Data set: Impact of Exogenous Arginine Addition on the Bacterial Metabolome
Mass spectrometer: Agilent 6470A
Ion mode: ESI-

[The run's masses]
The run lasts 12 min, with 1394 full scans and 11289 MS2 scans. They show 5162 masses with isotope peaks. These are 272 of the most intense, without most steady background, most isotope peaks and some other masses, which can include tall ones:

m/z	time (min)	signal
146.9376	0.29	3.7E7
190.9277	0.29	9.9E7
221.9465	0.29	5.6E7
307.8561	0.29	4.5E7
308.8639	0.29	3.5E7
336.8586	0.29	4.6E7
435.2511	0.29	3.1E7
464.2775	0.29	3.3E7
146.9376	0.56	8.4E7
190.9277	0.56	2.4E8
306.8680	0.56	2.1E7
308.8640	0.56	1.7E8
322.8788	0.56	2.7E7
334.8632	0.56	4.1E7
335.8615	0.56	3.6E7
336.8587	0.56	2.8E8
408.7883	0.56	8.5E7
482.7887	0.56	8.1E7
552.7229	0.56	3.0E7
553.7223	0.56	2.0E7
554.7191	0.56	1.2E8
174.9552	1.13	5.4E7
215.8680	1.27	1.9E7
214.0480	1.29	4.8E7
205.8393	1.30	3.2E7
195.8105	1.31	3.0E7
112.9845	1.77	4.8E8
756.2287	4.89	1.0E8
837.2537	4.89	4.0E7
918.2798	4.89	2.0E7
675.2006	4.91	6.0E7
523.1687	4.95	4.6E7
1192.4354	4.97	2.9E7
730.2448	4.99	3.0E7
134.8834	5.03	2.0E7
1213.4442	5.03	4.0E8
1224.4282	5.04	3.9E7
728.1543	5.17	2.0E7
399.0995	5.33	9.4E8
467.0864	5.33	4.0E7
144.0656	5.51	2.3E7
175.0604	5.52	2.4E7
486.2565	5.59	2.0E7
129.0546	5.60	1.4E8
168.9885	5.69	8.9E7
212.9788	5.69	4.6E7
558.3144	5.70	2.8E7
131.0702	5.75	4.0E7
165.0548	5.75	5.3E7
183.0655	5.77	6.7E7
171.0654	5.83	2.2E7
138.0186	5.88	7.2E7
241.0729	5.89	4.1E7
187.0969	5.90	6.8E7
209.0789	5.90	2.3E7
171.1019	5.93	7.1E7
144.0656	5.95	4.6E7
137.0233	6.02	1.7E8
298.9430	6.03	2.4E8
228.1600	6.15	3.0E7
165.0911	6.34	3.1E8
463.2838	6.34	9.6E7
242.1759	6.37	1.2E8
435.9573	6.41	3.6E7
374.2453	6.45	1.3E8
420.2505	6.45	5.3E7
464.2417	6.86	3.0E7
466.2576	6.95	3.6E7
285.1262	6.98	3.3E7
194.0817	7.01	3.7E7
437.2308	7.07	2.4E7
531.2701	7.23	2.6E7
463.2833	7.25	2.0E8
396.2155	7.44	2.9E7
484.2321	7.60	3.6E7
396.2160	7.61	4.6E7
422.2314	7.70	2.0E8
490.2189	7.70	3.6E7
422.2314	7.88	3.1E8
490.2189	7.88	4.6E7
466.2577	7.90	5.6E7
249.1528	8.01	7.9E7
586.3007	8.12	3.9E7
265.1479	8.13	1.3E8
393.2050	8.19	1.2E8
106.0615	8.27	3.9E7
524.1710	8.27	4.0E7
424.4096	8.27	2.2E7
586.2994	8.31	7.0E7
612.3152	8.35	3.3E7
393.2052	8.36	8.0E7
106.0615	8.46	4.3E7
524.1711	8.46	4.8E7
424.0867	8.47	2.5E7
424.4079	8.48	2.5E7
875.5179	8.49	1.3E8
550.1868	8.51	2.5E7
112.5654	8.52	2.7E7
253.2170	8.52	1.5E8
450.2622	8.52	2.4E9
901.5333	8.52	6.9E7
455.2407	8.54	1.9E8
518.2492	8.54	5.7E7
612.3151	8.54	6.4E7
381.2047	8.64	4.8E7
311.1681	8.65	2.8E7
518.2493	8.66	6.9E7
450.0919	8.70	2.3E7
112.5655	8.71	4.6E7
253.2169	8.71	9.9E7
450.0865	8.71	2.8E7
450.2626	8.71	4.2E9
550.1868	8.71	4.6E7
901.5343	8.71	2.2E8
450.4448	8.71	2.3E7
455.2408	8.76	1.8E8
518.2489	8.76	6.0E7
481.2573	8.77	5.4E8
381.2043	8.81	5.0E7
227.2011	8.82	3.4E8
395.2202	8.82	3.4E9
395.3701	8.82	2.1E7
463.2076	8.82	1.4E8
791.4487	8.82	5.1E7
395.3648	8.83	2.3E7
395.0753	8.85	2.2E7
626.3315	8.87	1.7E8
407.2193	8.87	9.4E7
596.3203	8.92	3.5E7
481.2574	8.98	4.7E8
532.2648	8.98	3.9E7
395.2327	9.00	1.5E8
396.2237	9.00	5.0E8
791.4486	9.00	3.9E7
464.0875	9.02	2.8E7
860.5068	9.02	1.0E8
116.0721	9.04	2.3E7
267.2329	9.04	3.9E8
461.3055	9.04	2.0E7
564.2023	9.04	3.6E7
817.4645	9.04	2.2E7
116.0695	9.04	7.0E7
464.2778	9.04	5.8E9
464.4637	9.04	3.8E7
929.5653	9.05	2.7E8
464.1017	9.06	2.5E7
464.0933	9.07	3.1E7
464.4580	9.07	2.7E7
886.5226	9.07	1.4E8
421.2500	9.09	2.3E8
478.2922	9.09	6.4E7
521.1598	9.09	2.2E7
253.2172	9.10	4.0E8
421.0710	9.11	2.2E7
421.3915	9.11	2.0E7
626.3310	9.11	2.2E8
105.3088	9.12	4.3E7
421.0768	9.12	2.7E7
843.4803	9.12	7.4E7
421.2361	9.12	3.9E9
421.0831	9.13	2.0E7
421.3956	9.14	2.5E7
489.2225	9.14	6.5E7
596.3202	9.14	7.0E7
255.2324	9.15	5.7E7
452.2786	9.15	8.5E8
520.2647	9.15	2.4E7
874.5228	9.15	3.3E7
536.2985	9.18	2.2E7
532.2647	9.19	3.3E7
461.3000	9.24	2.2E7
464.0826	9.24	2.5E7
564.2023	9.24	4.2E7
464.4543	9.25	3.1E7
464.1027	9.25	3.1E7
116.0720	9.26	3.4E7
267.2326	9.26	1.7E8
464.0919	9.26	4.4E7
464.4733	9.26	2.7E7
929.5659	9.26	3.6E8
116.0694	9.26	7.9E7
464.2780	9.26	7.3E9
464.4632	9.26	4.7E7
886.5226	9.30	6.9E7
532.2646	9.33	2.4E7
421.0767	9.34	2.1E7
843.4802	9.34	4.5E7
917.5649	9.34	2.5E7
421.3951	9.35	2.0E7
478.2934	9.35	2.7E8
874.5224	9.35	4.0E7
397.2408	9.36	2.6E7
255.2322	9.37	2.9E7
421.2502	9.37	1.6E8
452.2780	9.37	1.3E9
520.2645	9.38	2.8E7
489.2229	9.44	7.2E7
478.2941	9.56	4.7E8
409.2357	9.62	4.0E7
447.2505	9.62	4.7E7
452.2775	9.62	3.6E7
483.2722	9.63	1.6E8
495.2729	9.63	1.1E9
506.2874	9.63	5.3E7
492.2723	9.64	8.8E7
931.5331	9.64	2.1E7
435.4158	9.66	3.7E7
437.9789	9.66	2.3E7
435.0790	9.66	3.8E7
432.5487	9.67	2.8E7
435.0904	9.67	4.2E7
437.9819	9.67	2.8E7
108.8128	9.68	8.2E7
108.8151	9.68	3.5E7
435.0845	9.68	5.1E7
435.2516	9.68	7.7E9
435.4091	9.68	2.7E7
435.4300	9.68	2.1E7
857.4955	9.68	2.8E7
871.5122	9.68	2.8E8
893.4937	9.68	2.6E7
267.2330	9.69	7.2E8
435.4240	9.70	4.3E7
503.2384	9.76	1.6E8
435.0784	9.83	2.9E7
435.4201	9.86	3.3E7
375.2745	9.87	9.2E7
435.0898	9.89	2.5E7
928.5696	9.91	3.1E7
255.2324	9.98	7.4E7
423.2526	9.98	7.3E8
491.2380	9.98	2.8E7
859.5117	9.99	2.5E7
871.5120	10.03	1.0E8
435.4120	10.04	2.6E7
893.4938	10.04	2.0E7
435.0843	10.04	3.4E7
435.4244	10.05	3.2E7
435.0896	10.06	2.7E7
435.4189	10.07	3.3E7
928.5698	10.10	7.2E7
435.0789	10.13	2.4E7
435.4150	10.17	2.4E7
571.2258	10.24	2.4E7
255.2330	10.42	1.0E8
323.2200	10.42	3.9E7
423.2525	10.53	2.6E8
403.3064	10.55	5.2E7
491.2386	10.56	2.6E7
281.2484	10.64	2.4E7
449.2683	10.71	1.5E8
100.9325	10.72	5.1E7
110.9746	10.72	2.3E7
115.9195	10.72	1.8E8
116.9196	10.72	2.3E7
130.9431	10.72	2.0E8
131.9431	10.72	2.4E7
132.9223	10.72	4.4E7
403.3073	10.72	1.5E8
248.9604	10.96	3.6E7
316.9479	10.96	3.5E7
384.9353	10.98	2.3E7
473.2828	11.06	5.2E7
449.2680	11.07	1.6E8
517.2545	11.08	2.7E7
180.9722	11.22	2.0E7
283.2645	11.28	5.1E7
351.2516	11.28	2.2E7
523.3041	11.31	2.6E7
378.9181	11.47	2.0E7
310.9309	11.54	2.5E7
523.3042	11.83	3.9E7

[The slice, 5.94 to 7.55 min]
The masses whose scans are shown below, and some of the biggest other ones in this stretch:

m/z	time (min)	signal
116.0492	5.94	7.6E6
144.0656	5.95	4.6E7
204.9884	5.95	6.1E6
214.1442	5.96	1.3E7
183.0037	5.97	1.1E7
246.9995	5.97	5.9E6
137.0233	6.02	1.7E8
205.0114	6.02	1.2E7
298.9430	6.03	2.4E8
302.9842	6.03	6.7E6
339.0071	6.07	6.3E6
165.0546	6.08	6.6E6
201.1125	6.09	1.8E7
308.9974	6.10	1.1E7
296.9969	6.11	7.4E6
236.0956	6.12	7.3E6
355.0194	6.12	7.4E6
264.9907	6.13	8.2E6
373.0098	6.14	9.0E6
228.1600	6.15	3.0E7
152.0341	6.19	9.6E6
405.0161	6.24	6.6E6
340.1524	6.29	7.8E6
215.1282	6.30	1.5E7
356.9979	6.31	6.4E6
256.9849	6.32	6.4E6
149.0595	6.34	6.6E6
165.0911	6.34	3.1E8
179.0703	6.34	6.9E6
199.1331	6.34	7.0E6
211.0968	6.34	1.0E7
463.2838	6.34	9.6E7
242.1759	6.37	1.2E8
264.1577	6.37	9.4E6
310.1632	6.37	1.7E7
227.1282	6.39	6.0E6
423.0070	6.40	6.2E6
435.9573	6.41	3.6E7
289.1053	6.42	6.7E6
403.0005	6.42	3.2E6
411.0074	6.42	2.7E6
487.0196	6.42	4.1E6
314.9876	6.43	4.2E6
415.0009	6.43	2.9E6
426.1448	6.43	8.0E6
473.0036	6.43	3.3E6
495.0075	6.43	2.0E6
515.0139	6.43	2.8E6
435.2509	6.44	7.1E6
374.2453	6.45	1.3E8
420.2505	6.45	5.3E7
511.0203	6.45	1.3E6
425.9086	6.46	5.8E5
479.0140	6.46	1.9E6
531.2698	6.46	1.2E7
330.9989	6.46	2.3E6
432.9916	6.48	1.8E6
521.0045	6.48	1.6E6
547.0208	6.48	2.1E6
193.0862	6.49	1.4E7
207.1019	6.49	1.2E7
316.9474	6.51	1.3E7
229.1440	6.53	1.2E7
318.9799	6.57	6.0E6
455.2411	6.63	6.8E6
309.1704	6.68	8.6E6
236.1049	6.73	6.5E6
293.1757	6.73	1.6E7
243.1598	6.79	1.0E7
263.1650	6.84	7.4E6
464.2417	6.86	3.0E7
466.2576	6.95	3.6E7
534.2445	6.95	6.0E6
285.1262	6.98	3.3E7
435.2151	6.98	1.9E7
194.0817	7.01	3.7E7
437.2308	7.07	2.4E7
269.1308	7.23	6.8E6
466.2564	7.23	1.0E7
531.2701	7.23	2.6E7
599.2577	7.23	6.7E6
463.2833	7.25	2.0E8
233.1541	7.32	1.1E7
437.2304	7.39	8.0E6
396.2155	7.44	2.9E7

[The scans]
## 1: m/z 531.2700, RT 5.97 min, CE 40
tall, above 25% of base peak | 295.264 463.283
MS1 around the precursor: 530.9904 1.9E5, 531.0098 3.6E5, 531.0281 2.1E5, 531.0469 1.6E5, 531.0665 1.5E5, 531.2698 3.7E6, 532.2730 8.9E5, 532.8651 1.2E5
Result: C24H45NaO9P-; most likely C23H45O7P as [M-H+HCOONa]-. No structure assigned. This ion alone may not settle the call.
Peak formulas, by exact mass:
463.283 C23H44O7P- loss of CHNaO2
295.264 C19H35O2-

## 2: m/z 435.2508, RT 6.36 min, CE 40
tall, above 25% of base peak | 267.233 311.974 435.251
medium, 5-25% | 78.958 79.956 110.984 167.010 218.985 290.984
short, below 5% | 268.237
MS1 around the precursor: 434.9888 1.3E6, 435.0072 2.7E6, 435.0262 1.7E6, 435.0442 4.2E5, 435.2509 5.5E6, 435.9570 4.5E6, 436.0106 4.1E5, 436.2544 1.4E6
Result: C21H40O7P-; most likely C21H41O7P as [M-H]-. No structure assigned. Likely class: Glycerophospholipids.
Possible structures for C21H41O7P [M-H]- (probability):
CCCCCCCC=CCCCCCCCC(=O)OCC(O)COP(=O)(O)OC (in silico), p=0.13
other, p=0.87
Peak formulas, by exact mass:
435.251 C21H40O7P- (precursor)
267.233 C17H31O2-
167.010 C4H8O5P-
110.984 CH4O4P-
78.958 O3P-

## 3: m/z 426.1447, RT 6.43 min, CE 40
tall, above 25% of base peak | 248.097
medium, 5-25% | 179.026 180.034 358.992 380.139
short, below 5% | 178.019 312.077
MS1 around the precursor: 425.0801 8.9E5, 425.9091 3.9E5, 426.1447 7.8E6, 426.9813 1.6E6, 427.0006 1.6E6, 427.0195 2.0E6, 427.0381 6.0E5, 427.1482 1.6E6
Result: Composition C17H24N5O6S-; not identified further.
Peak formulas, by exact mass:
380.139 C16H22N5O4S- loss of CH2O2
178.019 C6H4N5S-

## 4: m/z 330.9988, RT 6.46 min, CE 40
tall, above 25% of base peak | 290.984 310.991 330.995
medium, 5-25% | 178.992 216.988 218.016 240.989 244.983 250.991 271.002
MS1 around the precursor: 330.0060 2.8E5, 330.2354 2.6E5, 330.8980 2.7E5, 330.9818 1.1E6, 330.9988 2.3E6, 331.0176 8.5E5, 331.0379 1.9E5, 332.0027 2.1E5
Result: Reads as metal adduct ion. The spectrum may be mixed.

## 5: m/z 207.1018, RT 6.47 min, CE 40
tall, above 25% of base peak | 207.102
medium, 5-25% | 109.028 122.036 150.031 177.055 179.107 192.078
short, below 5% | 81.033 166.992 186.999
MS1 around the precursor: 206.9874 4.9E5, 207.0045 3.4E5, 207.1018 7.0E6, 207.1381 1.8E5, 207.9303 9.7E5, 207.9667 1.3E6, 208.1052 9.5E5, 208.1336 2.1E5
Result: Tentative composition C12H15O3-.
Peak formulas, by exact mass:
207.102 C12H15O3- (precursor)
192.078 C11H12O3-•
179.107 C11H15O2- loss of CO
177.055 C10H9O3- loss of C2H6
150.031 C8H6O3-•
122.036 C7H6O2-•
109.028 C6H5O2- loss of C6H10O
81.033 C5H5O-

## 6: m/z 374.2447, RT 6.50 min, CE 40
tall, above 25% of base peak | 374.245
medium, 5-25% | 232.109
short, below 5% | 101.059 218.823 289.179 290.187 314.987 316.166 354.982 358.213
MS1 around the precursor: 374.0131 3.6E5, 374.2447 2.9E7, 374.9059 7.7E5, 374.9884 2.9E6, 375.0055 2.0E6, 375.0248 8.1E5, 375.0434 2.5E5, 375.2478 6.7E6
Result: Tentatively CC(C)(C)C(=O)Nc1cc(NC(=O)C(C)(C)C)cc(NC(=O)C(C)(C)C)c1 (C21H33N3O3, [M-H]-).
Possible structures for C21H33N3O3 [M-H]- (probability):
CC(C)(C)C(=O)Nc1cc(NC(=O)C(C)(C)C)cc(NC(=O)C(C)(C)C)c1, p=0.64
CC(C)(C)C(=O)Nc1ccc(NC(=O)C(C)(C)C)c(NC(=O)C(C)(C)C)c1, p=0.03
other, p=0.33
Peak formulas, by exact mass:
374.245 C21H32N3O3- (precursor)
358.213 C20H28N3O3- loss of CH4
316.166 C17H22N3O3- loss of C4H10
289.179 C18H25O3- loss of C3H7N3
232.109 C12H14N3O2-
101.059 C5H9O2-

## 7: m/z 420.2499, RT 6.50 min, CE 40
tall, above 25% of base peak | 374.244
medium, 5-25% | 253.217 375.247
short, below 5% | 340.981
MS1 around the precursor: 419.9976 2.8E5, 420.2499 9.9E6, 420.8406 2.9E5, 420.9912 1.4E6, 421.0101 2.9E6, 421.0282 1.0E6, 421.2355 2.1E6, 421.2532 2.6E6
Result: Comes out with scan 6, and the two masses fit one molecule, C21H33N3O3, as [M-H]- there and [M+HCOO]- here. That would make the ion C22H34N3O5-.
Peak formulas, by exact mass:
374.244 C21H32N3O3- loss of CH2O2
253.217 C16H29O2-

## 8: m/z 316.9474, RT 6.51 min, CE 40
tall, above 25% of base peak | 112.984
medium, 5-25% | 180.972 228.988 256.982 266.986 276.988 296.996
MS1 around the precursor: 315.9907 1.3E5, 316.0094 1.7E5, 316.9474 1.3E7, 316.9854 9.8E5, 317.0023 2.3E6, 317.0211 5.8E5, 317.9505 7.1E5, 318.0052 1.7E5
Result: Reads as salt cluster ion (C5HO6F6Na2-).

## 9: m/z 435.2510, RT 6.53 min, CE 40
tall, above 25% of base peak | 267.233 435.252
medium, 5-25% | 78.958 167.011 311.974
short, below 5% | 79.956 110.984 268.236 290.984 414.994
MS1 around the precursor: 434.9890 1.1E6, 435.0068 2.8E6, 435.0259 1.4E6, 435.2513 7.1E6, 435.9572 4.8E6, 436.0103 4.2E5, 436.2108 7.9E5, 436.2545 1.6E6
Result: C21H40O7P-; most likely C21H41O7P as [M-H]-. No structure assigned. Likely class: Glycerophospholipids.
Possible structures for C21H41O7P [M-H]- (probability):
CCCCCCCC=CCCCCCCCC(=O)OCC(O)COP(=O)(O)OC (in silico), p=0.13
other, p=0.87
Peak formulas, by exact mass:
435.252 C21H40O7P- (precursor)
267.233 C17H31O2-
167.011 C4H8O5P-
110.984 CH4O4P-
78.958 O3P-

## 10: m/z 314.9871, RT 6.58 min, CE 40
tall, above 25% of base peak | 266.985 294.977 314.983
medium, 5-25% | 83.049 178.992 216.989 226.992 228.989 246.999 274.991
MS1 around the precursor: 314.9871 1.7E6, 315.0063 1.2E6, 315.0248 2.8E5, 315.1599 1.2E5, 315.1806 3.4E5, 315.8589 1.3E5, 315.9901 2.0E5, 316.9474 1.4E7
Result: Tentative composition C9H3F7NaO3-. This ion alone may not settle the call. The spectrum may be mixed.
Peak formulas, by exact mass:
314.983 C9H3F7NaO3- (precursor)
246.999 C8H2F7O- loss of CHNaO2
226.992 C8HF6O- loss of CH2FNaO2

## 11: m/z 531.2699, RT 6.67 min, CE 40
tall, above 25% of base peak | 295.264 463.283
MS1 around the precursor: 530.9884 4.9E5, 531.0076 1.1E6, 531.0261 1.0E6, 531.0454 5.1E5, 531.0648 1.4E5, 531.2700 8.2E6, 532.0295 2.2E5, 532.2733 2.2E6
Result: Tentative composition C24H45NaO9P-. This ion alone may not settle the call.
Peak formulas, by exact mass:
463.283 C23H44O7P- loss of CHNaO2
295.264 C19H35O2-

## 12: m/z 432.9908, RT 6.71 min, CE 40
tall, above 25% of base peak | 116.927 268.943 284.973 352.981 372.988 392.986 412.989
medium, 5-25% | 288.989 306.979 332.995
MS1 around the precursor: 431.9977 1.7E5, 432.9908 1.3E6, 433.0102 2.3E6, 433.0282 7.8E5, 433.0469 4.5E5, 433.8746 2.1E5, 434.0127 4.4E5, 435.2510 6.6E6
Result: Reads as metal adduct ion. The spectrum may be mixed.

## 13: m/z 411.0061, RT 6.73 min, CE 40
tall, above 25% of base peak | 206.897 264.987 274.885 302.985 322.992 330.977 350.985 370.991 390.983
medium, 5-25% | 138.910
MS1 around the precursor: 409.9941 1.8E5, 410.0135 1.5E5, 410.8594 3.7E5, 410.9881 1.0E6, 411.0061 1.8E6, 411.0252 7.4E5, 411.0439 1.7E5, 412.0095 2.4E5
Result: Reads as inorganic or metal-containing ion. A better scan would help confirm this. The spectrum may be mixed.

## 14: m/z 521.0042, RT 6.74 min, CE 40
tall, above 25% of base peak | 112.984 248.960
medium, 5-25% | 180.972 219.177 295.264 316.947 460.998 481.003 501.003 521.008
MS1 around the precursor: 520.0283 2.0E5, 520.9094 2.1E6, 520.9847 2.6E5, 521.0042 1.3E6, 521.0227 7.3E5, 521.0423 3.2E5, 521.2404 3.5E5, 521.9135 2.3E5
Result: Reads as inorganic or metal-containing ion. The spectrum may be mixed.

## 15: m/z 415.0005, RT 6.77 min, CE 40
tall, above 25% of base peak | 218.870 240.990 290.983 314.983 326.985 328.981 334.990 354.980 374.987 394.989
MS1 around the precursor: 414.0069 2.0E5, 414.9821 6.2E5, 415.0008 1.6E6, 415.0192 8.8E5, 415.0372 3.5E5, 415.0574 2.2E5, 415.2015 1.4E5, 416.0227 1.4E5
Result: Reads as inorganic or metal-containing ion. A better scan would help confirm this. The spectrum may be mixed.

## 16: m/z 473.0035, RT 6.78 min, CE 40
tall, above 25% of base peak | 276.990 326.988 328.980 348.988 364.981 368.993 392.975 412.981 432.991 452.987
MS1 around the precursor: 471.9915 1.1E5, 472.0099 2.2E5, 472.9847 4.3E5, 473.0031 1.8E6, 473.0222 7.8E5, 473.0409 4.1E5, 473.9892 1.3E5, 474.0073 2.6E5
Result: Reads as metal adduct ion.

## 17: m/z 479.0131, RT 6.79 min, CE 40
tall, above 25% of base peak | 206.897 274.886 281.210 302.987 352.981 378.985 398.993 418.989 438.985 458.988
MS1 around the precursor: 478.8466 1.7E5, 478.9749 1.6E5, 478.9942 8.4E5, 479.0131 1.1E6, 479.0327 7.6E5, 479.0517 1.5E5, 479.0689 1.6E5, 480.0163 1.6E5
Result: Precursor loses C2H4O2 to 418.989. The spectrum may be mixed.

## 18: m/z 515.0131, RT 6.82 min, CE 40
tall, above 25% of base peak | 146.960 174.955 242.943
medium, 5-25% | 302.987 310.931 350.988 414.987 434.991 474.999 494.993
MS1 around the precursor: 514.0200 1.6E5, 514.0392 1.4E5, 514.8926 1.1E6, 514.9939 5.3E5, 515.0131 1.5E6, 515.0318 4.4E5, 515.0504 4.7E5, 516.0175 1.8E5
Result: Reads as inorganic or metal-containing ion. A better scan would help confirm this. The spectrum may be mixed.

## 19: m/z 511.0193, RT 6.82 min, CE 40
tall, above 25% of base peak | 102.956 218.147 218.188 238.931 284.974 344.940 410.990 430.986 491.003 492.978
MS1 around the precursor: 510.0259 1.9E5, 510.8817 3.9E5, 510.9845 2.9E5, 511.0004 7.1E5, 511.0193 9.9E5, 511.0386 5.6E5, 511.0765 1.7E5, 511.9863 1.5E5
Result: Reads as inorganic or metal-containing ion. A better scan would help confirm this. The spectrum may be mixed.

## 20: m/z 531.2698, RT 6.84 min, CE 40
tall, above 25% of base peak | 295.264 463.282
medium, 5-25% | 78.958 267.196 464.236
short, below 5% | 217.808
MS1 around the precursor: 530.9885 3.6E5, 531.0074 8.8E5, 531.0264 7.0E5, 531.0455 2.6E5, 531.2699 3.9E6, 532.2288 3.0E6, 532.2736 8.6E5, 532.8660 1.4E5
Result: C24H45NaO9P-; most likely C23H45O7P as [M-H+HCOONa]-. No structure assigned. This ion alone may not settle the call.
Peak formulas, by exact mass:
463.282 C23H44O7P- loss of CHNaO2
295.264 C19H35O2-
267.196 C16H27O3-
78.958 O3P-

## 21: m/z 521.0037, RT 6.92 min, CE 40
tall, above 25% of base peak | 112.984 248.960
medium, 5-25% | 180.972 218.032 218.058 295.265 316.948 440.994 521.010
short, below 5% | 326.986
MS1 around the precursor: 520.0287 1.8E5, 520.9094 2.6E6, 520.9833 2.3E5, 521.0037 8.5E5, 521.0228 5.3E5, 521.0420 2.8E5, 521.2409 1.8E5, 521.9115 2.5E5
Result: Reads as inorganic or metal-containing ion. The spectrum may be mixed.

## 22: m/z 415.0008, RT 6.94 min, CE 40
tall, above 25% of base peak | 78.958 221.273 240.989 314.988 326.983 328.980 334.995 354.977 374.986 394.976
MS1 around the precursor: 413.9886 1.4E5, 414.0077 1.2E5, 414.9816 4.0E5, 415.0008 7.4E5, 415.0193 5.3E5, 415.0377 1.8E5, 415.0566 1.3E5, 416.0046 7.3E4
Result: Reads as inorganic or metal-containing ion. A better scan would help confirm this. The spectrum may be mixed.

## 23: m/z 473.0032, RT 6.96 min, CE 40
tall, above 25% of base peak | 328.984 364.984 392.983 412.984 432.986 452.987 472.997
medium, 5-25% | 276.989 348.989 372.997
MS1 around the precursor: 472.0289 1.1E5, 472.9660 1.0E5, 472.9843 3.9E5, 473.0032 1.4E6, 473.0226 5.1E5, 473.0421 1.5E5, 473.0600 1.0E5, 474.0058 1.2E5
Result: Reads as metal adduct ion. A better scan would help confirm this.

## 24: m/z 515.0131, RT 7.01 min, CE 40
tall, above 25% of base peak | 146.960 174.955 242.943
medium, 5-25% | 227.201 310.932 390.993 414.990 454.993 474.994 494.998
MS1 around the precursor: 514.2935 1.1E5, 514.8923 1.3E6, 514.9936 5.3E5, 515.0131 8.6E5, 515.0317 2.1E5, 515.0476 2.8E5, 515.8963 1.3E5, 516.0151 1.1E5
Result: Reads as inorganic or metal-containing ion. A better scan would help confirm this. The spectrum may be mixed.

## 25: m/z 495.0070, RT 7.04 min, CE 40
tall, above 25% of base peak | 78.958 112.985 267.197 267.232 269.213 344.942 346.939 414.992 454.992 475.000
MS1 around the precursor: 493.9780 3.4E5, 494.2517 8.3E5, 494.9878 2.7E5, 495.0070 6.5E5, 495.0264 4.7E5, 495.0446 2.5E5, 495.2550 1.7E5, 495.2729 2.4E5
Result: Precursor loses HF to 475.000. The spectrum may be mixed.

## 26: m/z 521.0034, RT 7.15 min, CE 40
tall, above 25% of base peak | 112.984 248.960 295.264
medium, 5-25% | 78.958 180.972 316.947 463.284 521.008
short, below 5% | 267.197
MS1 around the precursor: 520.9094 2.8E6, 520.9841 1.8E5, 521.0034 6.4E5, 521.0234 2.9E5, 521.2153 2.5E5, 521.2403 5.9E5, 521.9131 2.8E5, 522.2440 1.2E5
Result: Reads as inorganic or metal-containing ion. The spectrum may be mixed.

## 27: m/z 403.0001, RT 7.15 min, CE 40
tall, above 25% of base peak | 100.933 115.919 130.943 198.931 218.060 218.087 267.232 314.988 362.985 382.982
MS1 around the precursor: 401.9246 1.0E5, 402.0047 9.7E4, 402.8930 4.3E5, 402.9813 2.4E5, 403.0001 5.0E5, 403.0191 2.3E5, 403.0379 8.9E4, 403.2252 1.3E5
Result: Reads as inorganic or metal-containing ion. A better scan would help confirm this. The spectrum may be mixed.

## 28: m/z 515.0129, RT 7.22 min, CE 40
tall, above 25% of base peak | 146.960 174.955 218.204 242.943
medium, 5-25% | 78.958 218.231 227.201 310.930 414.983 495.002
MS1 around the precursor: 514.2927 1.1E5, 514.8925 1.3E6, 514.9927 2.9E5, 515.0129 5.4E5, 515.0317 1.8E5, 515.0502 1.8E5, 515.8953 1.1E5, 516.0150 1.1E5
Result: Reads as inorganic or metal-containing ion. The spectrum may be mixed.

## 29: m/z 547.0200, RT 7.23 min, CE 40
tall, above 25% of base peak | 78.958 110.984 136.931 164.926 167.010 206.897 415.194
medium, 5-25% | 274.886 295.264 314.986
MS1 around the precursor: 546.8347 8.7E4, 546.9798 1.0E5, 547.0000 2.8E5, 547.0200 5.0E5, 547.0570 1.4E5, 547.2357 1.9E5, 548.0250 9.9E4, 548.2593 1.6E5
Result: Reads as inorganic or metal-containing ion. The spectrum may be mixed.

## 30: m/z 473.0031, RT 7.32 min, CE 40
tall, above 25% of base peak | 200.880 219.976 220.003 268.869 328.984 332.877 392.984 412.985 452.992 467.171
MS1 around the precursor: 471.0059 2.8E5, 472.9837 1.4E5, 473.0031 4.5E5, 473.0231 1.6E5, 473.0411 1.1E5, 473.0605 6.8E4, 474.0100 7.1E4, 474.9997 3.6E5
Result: Reads as inorganic or metal-containing ion. The spectrum may be mixed.

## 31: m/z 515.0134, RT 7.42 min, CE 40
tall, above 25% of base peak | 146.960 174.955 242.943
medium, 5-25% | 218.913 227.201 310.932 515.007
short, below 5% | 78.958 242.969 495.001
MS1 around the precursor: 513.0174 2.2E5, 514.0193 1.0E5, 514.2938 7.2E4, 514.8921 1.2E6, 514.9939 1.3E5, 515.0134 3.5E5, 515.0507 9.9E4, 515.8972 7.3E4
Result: Reads as inorganic or metal-containing ion. The spectrum may be mixed.

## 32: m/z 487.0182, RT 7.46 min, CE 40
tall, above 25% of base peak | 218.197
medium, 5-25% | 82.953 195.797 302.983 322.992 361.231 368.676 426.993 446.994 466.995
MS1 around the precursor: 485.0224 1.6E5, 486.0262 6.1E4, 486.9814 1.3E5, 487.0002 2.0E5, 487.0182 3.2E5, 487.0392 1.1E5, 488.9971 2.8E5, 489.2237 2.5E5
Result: Reads as inorganic or metal-containing ion. A better scan would help confirm this. The spectrum may be mixed.

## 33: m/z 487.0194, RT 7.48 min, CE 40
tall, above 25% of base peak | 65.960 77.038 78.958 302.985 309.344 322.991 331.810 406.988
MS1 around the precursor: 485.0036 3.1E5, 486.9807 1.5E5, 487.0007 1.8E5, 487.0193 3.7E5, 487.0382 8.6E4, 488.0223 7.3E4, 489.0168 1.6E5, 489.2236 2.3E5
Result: Reads as inorganic or metal-containing ion. A better scan would help confirm this. The spectrum may be mixed.

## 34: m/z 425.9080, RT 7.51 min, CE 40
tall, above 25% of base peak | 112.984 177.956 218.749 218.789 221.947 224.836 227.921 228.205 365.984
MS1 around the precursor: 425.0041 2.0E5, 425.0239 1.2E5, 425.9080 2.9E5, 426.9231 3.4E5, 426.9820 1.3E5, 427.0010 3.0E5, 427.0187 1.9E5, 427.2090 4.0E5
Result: Reads as inorganic or metal-containing ion.

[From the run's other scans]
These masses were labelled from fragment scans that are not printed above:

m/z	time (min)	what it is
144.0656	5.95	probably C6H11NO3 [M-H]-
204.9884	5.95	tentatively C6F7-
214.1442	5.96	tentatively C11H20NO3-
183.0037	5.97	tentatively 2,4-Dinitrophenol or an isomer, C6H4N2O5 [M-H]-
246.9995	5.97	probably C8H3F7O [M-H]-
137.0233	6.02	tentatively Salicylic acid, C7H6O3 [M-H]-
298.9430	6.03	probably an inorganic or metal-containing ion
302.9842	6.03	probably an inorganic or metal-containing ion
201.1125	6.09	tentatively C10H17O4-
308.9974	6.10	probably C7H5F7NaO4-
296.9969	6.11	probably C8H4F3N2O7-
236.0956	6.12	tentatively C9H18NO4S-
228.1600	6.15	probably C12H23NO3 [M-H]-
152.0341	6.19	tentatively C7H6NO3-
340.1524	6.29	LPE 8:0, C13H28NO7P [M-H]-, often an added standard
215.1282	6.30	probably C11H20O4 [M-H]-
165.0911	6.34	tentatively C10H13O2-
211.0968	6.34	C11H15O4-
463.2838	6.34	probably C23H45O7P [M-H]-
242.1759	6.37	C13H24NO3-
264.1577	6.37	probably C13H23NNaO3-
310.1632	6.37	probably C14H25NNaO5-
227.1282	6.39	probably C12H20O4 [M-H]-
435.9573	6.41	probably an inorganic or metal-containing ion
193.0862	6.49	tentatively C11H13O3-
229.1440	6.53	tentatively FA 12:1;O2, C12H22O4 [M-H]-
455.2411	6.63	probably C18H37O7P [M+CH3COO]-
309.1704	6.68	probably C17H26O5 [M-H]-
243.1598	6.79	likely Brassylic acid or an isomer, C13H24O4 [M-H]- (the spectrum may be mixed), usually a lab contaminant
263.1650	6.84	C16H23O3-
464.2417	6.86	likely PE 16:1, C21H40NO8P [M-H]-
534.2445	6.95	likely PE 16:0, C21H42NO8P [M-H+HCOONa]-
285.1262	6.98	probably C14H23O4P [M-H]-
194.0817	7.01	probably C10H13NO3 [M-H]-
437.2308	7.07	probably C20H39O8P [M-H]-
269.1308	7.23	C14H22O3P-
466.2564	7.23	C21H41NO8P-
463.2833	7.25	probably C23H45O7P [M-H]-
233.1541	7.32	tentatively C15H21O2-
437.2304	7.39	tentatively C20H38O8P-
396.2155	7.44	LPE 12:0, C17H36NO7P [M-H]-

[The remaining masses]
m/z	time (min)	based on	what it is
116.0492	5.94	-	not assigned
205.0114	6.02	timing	probably [M-H+HCOONa]- of the molecule that gives 137.0233 (tentatively Salicylic acid)
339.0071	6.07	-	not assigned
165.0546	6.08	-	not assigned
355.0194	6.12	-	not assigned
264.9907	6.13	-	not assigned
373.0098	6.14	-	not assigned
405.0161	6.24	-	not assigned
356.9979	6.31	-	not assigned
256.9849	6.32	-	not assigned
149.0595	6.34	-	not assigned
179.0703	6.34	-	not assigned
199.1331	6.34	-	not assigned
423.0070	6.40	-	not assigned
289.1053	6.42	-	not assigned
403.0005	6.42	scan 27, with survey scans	probably an isotope peak of 401.0042
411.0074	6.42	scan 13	probably an inorganic or metal-containing ion
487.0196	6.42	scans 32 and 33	probably an inorganic or metal-containing ion
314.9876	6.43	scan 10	tentatively C9H3F7NaO3- (the spectrum may be mixed)
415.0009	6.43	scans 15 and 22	probably an inorganic or metal-containing ion
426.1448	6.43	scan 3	C17H24N5O6S-
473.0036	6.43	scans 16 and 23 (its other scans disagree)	probably a metal adduct ion
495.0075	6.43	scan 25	not assigned
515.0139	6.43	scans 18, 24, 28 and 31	probably an inorganic or metal-containing ion
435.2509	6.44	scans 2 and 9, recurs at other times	probably C21H41O7P [M-H]- (perhaps background, or a peak's tail)
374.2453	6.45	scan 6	tentatively CC(C)(C)C(=O)Nc1cc(NC(=O)C(C)(C)C)cc(NC(=O)C(C)(C)C)c1, C21H33N3O3 [M-H]-, usually a lab contaminant
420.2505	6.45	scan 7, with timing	probably [M+HCOO]- of the molecule that gives 374.2453 (C21H33N3O3), usually a lab contaminant
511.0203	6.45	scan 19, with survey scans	probably an isotope peak of 509.0233
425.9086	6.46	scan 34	probably an inorganic or metal-containing ion
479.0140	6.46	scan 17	not assigned
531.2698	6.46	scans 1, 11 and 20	probably C23H45O7P [M-H+HCOONa]-
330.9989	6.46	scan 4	probably a metal adduct ion
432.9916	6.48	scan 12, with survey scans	probably an isotope peak of 430.9948
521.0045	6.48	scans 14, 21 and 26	probably an inorganic or metal-containing ion
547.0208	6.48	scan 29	probably an inorganic or metal-containing ion
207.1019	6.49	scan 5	tentatively C12H15O3-
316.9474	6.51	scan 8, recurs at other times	probably a salt cluster ion (perhaps background, or a peak's tail)
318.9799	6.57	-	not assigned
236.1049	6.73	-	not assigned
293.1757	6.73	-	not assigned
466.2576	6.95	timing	probably [M-H]- of the molecule that gives 534.2445 (likely PE 16:0)
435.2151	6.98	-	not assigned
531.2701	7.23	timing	probably [M-H+HCOONa]- of the molecule that gives 463.2833 (C23H45O7P)
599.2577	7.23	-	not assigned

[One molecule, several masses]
- At 6.02 min, 2 masses probably come from one molecule, tentatively Salicylic acid (C7H6O3): 137.0233 [M-H]- and 205.0114 [M-H+HCOONa]-.
- At 6.45 min, 2 masses probably come from one molecule, tentatively CC(C)(C)C(=O)Nc1cc(NC(=O)C(C)(C)C)cc(NC(=O)C(C)(C)C)c1 (C21H33N3O3), usually a lab contaminant: 374.2453 [M-H]- and 420.2505 [M+HCOO]-.
- At 6.95 min, 2 masses probably come from one molecule, likely PE 16:0 (C21H42NO8P): 534.2445 [M-H+HCOONa]- and 466.2576 [M-H]-.
- At 7.25 min, 2 masses probably come from one molecule, C23H45O7P: 463.2833 [M-H]- and 531.2701 [M-H+HCOONa]-.